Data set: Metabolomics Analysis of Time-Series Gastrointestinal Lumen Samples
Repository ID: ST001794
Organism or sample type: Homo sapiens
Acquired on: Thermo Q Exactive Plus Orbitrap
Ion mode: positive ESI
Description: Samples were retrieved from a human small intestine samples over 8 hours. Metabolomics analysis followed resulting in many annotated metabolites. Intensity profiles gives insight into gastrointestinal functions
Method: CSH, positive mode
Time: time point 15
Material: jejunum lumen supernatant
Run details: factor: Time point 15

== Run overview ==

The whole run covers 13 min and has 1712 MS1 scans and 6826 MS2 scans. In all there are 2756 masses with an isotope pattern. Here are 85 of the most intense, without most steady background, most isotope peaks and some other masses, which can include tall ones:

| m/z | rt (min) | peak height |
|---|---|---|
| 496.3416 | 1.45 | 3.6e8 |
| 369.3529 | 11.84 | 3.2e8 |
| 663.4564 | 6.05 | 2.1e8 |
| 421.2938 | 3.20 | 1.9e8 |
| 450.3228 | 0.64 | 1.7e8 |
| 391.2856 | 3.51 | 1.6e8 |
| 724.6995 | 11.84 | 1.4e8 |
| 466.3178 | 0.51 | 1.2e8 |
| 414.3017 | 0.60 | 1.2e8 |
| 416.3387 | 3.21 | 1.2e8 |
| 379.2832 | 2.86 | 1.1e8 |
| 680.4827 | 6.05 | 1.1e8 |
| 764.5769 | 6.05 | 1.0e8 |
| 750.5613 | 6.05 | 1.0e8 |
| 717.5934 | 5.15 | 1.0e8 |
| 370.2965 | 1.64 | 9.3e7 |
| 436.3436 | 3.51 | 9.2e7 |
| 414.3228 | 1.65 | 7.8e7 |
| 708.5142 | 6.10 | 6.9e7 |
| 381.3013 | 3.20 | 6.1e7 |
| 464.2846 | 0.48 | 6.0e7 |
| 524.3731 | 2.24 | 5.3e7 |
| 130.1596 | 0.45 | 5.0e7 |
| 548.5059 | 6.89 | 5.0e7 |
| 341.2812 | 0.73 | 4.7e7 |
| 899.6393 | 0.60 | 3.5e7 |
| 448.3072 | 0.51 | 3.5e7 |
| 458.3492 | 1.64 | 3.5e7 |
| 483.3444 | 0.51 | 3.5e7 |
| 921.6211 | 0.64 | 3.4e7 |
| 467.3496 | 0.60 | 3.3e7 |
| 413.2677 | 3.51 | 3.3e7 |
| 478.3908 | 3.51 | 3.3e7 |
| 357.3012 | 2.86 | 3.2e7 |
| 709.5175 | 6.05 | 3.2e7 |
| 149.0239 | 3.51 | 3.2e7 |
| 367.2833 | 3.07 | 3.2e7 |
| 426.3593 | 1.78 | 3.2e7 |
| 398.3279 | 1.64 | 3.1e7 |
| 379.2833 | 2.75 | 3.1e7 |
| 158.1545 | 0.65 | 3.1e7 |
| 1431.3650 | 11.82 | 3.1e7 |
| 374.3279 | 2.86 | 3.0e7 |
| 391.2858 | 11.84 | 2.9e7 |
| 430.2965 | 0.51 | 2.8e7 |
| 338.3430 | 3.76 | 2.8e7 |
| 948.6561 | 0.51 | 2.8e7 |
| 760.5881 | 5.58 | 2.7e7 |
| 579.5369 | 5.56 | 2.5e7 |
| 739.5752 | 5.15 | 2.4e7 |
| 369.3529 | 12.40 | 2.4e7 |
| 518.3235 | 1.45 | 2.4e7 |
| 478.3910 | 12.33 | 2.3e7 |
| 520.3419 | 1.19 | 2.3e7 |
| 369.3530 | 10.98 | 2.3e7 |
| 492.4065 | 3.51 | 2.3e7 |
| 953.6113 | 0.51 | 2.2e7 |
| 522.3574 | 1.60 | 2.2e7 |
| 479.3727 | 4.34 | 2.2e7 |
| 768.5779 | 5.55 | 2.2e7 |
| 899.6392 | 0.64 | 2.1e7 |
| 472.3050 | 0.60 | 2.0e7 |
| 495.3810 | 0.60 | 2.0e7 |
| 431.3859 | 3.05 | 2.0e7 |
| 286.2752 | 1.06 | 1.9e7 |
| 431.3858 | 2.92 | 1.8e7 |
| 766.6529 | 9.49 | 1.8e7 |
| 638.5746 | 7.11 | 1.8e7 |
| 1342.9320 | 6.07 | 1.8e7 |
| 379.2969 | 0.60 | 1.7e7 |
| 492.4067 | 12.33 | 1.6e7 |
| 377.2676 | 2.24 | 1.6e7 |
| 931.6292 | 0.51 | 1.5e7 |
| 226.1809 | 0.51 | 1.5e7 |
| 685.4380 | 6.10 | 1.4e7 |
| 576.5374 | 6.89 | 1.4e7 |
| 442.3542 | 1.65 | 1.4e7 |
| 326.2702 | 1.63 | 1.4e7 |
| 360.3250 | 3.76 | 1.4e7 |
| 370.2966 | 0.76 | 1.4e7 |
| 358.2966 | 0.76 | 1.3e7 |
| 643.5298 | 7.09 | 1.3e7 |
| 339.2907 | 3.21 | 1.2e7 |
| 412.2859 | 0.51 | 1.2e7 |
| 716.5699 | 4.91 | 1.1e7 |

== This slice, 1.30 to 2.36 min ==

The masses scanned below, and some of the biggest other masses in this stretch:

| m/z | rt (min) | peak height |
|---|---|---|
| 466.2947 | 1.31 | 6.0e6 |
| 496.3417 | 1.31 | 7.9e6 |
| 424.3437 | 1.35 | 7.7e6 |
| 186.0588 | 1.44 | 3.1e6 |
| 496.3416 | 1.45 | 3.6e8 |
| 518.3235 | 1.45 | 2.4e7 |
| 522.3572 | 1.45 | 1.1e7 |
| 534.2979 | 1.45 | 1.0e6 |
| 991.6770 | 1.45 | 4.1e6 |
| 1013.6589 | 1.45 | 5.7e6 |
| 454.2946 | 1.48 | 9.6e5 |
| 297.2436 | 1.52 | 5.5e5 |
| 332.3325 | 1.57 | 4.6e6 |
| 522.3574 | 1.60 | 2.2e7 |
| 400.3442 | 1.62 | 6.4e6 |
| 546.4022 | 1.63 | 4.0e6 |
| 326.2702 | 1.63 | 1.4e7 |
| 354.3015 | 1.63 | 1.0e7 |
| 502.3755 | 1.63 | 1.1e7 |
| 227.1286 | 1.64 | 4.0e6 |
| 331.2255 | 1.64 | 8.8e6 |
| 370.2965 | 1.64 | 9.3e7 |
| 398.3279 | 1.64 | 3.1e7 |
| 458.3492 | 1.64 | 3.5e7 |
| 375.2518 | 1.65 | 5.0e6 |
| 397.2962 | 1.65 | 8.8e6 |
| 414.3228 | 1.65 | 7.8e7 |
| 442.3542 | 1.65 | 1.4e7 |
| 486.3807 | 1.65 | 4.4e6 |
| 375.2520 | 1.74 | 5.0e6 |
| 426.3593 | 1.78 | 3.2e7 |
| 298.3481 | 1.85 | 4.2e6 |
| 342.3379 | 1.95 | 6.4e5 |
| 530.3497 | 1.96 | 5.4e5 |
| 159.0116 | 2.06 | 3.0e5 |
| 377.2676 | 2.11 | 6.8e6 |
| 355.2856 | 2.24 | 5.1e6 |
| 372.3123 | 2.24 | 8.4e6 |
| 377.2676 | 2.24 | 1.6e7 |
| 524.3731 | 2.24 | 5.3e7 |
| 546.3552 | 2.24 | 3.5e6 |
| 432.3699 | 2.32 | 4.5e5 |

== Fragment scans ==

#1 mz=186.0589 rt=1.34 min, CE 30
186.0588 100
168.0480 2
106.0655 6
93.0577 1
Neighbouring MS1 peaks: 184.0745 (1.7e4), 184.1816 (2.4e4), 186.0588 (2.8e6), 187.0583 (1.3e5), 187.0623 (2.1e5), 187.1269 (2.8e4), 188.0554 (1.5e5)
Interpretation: Best ion formula, uncertain: C8H12NO2S+. This scan alone may not settle the call.
Peak assignments: 186.0588 C8H12NO2S+ precursor; 168.0480 C8H10NOS+ loss of H2O; 106.0655 C7H8N+ loss of CH4O2S; 93.0577 C6H7N+•

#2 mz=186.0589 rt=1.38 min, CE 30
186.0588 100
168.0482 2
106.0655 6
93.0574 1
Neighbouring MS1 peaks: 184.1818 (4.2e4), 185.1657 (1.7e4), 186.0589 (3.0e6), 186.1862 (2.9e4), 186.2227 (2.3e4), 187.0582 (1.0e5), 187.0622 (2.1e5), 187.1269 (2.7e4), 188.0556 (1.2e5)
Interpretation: Best ion formula, uncertain: C8H12NO2S+. This scan alone may not settle the call.
Peak assignments: 186.0588 C8H12NO2S+ precursor; 168.0482 C8H10NOS+ loss of H2O; 106.0655 C7H8N+ loss of CH4O2S; 93.0574 C6H7N+•

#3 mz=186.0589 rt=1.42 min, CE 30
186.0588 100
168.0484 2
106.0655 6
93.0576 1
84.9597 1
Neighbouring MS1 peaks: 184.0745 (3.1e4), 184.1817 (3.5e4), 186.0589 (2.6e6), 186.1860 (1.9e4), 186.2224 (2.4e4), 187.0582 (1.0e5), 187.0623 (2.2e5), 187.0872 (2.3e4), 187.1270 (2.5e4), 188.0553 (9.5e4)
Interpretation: Best ion formula, uncertain: C8H12NO2S+. This scan alone may not settle the call.
Peak assignments: 186.0588 C8H12NO2S+ precursor; 168.0484 C8H10NOS+ loss of H2O; 106.0655 C7H8N+ loss of CH4O2S; 93.0576 C6H7N+•

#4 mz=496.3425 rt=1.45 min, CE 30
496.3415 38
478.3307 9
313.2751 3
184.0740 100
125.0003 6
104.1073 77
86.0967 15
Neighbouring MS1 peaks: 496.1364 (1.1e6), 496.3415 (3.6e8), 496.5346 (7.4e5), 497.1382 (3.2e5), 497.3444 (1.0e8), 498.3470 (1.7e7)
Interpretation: Level 3: LPC 16:0 | C24H50NO7P | [M+H]+.
Peak assignments: 496.3415 C24H51NO7P+ precursor; 478.3307 C24H49NO6P+ loss of H2O; 184.0740 C5H15NO4P+; 125.0003 C2H6O4P+; 104.1073 C5H14NO+; 86.0967 C5H12N+

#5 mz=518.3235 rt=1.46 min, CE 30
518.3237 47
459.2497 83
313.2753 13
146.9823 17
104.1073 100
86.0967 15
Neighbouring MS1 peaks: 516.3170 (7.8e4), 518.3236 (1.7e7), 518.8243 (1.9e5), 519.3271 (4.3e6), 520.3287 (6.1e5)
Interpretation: Appears at about the same time as scan 4, and together they fit one molecule, C24H50NO7P, as [M+H]+ there and [M+Na]+ here. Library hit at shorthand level: LPC 16:0 | C24H50NO7P | [M+Na]+. Branching and the place of the chain on the backbone are not determined. Belongs to lysophosphatidylcholine.
Peak assignments: 518.3237 C24H50NNaO7P+ precursor; 459.2497 C21H41NaO7P+ loss of C3H9N; 313.2753 C19H37O3+; 146.9823 C2H5NaO4P+; 104.1073 C5H14NO+; 86.0967 C5H12N+

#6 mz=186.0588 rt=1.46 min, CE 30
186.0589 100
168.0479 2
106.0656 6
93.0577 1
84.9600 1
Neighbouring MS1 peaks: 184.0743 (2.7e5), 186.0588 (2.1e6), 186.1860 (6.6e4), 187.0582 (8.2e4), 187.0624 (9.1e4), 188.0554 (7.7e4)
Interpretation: Best ion formula, uncertain: C8H12NO2S+. This scan alone may not settle the call.
Peak assignments: 186.0589 C8H12NO2S+ precursor; 168.0479 C8H10NOS+ loss of H2O; 106.0656 C7H8N+ loss of CH4O2S; 93.0577 C6H7N+•

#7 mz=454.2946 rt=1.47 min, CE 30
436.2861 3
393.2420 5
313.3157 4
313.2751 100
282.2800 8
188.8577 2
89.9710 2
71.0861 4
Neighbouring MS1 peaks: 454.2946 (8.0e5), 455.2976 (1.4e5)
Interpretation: Lipid: LPE 16:0 (C21H44NO7P, [M+H]+). Branching and the place of the chain on the backbone are not determined.
Peak assignments: 393.2420 C19H38O6P+ loss of C2H7NO; 313.2751 C19H37O3+ loss of C2H8NO4P; 282.2800 C18H36NO+ loss of C3H9O6P

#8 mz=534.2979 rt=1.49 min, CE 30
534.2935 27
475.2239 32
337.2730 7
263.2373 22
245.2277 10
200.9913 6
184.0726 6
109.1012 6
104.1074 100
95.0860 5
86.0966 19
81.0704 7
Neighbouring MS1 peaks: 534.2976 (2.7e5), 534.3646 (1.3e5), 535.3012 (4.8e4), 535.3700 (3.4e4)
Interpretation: Comes out with scan 4, and together they fit one molecule, C24H50NO7P, as [M+H]+ there and [M+K]+ here. Likely the lipid LPC 16:0 (C24H50NO7P, [M+K]+).
Peak assignments: 534.2935 C24H50KNO7P+ precursor; 475.2239 C21H41KO7P+ loss of C3H9N; 263.2373 C18H31O+; 245.2277 C18H29+; 109.1012 C8H13+; 104.1074 C5H14NO+; 95.0860 C7H11+; 86.0966 C5H12N+; 81.0704 C6H9+

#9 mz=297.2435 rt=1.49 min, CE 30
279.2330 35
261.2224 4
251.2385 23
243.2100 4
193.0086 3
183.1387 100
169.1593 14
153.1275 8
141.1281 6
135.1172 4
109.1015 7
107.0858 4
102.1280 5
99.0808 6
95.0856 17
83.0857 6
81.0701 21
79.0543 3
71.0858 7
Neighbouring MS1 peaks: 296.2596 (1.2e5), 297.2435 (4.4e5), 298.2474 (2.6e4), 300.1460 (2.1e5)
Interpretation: The ion is C18H33O3+.
Peak assignments: 279.2330 C18H31O2+ loss of H2O; 251.2385 C17H31O+ loss of CH2O2; 183.1387 C11H19O2+ loss of C7H14O; 169.1593 C11H21O+ loss of C7H12O2; 153.1275 C10H17O+ loss of C8H16O2; 141.1281 C9H17O+ loss of C9H16O2; 135.1172 C10H15+ loss of C8H18O3; 109.1015 C8H13+ loss of C10H20O3; 99.0808 C6H11O+ loss of C12H22O2; 95.0856 C7H11+; 83.0857 C6H11+; 81.0701 C6H9+; 71.0858 C5H11+

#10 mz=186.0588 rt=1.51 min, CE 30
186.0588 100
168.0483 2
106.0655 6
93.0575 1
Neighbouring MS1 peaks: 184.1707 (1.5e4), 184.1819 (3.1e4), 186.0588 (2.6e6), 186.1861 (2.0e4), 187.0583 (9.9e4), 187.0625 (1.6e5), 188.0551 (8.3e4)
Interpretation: Best ion formula, uncertain: C8H12NO2S+. This scan alone may not settle the call.
Peak assignments: 186.0588 C8H12NO2S+ precursor; 168.0483 C8H10NOS+ loss of H2O; 106.0655 C7H8N+ loss of CH4O2S; 93.0575 C6H7N+•

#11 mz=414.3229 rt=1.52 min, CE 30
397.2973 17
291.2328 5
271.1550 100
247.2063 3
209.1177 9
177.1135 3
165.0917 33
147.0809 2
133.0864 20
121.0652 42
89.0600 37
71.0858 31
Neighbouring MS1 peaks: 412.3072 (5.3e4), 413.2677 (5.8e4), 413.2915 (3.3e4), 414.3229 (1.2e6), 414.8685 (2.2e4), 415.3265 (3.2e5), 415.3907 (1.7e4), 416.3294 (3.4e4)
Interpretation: C23H44NO5+; most likely C23H40O5 as [M+NH4]+. No structure assigned.
Peak assignments: 397.2973 C23H41O5+ loss of NH3; 271.1550 C14H23O5+ loss of C9H21N; 209.1177 C12H17O3+; 165.0917 C10H13O2+; 121.0652 C8H9O+; 71.0858 C5H11+

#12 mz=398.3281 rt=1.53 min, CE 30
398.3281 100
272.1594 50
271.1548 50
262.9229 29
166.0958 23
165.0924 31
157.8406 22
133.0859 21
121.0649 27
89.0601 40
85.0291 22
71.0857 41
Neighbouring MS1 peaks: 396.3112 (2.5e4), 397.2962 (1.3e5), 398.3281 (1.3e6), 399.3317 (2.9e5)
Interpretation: Best ion formula, uncertain: C23H44NO4+.
Candidates for C23H40O4 [M+NH4]+, with the chance of each: 0.14 2-[2-[2-(4-undecylphenoxy)ethoxy]ethoxy]ethanol, CCCCCCCCCCCc1ccc(OCCOCCOCCO)cc1; 0.14 CCCCCCCCCCCOCCOCCOCCOc1ccccc1 (in silico); 0.72 not listed
Peak assignments: 398.3281 C23H44NO4+ precursor; 165.0924 C10H13O2+; 121.0649 C8H9O+; 85.0291 C4H5O2+; 71.0857 C5H11+

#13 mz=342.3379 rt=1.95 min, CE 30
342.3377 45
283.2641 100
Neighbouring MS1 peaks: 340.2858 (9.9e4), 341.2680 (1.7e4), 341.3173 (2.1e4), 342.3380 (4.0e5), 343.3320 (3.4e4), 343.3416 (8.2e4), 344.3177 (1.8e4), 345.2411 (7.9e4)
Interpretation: The ion is C21H44NO2+. Likely class: Organonitrogen compounds. This scan alone may not settle the call.
Peak assignments: 342.3377 C21H44NO2+ precursor; 283.2641 C18H35O2+ loss of C3H9N

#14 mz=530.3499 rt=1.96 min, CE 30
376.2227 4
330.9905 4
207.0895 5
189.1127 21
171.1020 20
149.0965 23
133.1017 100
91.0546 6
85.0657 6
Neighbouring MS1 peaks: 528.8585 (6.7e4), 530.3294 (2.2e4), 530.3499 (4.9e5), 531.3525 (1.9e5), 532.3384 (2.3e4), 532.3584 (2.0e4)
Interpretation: C31H48NO6+; most likely C31H44O6 as [M+NH4]+. No structure assigned.
Peak assignments: 189.1127 C9H17O4+; 171.1020 C9H15O3+; 149.0965 C10H13O+; 133.1017 C10H13+; 91.0546 C7H7+; 85.0657 C5H9O+

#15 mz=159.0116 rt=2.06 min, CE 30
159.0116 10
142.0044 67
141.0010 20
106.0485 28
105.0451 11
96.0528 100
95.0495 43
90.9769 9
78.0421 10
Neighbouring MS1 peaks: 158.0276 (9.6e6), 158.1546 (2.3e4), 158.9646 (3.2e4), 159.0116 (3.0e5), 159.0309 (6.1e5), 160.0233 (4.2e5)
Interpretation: The ion is C6H7O3S+. Some main peaks are unassigned, so the spectrum may be mixed. The spectrum may be mixed.

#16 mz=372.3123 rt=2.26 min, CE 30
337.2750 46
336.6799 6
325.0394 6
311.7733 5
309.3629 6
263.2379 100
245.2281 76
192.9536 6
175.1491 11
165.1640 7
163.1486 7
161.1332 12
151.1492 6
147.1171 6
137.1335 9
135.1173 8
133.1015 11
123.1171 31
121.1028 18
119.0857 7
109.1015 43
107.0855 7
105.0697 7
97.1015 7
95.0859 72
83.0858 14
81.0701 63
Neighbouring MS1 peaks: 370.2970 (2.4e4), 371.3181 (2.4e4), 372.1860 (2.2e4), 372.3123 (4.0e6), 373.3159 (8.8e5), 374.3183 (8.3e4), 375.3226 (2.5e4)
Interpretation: C21H42NO4+; most likely C21H38O4 as [M+NH4]+. No structure assigned.
Peak assignments: 337.2750 C21H37O3+ loss of H2O + NH3; 263.2379 C18H31O+; 245.2281 C18H29+; 175.1491 C13H19+; 165.1640 C12H21+; 163.1486 C12H19+; 161.1332 C12H17+; 151.1492 C11H19+; 147.1171 C11H15+; 137.1335 C10H17+; 135.1173 C10H15+; 133.1015 C10H13+; 123.1171 C9H15+; 119.0857 C9H11+; 109.1015 C8H13+; 107.0855 C8H11+; 105.0697 C8H9+; 97.1015 C7H13+; 95.0859 C7H11+; 83.0858 C6H11+; 81.0701 C6H9+

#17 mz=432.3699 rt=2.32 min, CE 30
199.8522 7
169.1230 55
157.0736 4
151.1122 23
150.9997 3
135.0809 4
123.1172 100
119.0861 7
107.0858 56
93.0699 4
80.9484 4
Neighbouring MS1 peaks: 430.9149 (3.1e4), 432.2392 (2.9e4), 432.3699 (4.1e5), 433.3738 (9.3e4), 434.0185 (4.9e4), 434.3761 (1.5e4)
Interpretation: Best ion formula, uncertain: C24H50NO5+. The call may need more than this one scan.
Peak assignments: 169.1230 C10H17O2+; 151.1122 C10H15O+; 123.1172 C9H15+; 119.0861 C9H11+; 107.0858 C8H11+

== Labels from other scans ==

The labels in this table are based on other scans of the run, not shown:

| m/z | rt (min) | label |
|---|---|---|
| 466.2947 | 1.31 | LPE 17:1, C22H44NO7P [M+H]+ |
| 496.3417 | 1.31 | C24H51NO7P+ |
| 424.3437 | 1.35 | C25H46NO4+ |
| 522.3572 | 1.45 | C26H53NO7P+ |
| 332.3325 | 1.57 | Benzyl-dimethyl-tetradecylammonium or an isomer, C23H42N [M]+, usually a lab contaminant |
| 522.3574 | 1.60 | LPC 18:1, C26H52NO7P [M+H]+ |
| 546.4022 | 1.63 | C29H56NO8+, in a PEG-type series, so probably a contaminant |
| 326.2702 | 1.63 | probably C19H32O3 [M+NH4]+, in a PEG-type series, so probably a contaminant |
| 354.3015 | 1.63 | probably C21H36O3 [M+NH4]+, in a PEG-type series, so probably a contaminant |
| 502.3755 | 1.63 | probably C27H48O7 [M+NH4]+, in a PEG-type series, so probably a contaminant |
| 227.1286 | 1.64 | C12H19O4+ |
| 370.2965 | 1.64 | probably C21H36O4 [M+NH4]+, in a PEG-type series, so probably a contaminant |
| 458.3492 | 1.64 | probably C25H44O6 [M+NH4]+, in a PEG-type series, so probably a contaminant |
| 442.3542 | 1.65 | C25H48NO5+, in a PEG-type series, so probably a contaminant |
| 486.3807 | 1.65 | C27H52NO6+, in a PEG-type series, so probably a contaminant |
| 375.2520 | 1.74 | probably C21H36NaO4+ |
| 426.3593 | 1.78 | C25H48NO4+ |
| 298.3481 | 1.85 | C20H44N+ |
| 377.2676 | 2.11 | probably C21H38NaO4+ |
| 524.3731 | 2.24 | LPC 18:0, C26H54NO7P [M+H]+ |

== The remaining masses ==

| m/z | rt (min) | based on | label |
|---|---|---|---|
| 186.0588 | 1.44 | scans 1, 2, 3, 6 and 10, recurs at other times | tentatively C8H12NO2S+ (perhaps background, or a peak's tail) |
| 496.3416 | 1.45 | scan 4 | LPC 16:0, C24H50NO7P [M+H]+ |
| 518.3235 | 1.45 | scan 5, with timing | probably [M+Na]+ of the molecule that gives 496.3416 (LPC 16:0) |
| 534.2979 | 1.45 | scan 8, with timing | probably [M+K]+ of the molecule that gives 496.3416 (LPC 16:0) |
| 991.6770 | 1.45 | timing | probably [2M+H]+ of the molecule that gives 496.3416 (LPC 16:0) |
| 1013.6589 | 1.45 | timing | probably [2M+Na]+ of the molecule that gives 496.3416 (LPC 16:0) |
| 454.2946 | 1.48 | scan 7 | LPE 16:0, C21H44NO7P [M+H]+ |
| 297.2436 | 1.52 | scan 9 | C18H33O3+ |
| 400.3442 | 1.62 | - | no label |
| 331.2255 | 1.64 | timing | probably [M+Na]+ of the molecule that gives 326.2702 (C19H32O3), in a PEG-type series, so probably a contaminant |
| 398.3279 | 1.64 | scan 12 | tentatively C23H44NO4+, in a PEG-type series, so probably a contaminant |
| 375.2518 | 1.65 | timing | probably [M+Na]+ of the molecule that gives 370.2965 (C21H36O4), in a PEG-type series, so probably a contaminant |
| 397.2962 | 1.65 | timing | probably [M+H]+ of the molecule that gives 414.3228 (C23H40O5), in a PEG-type series, so probably a contaminant |
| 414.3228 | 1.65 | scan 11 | probably C23H40O5 [M+NH4]+, in a PEG-type series, so probably a contaminant |
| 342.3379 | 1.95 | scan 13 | probably C21H44NO2+ |
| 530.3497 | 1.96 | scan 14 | probably C31H44O6 [M+NH4]+ |
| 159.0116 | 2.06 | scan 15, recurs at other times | probably C6H7O3S+ (the spectrum may be mixed) (perhaps background, or a peak's tail) |
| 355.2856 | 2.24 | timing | probably [M+H]+ of the molecule that gives 372.3123 (C21H38O4) |
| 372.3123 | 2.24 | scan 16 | probably C21H38O4 [M+NH4]+ |
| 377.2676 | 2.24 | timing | probably [M+Na]+ of the molecule that gives 372.3123 (C21H38O4) |
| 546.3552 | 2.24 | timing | probably [M+Na]+ of the molecule that gives 524.3731 (LPC 18:0) |
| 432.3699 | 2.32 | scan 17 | tentatively C24H50NO5+ |

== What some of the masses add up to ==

- At 1.45 min, 5 masses probably come from one molecule, LPC 16:0 (C24H50NO7P): 496.3416 [M+H]+, 518.3235 [M+Na]+, 534.2979 [M+K]+, 991.6770 [2M+H]+ and 1013.6589 [2M+Na]+.
- At 1.63 min, 2 masses probably come from one molecule, C19H32O3, in a PEG-type series, so probably a contaminant: 326.2702 [M+NH4]+ and 331.2255 [M+Na]+.
- At 1.64 min, 2 masses probably come from one molecule, C21H36O4, in a PEG-type series, so probably a contaminant: 370.2965 [M+NH4]+ and 375.2518 [M+Na]+.
- At 1.65 min, 2 masses probably come from one molecule, C23H40O5, in a PEG-type series, so probably a contaminant: 414.3228 [M+NH4]+ and 397.2962 [M+H]+.
- At 2.24 min, 2 masses probably come from one molecule, LPC 18:0 (C26H54NO7P): 524.3731 [M+H]+ and 546.3552 [M+Na]+.
- At 2.24 min, 3 masses probably come from one molecule, C21H38O4: 372.3123 [M+NH4]+, 355.2856 [M+H]+ and 377.2676 [M+Na]+.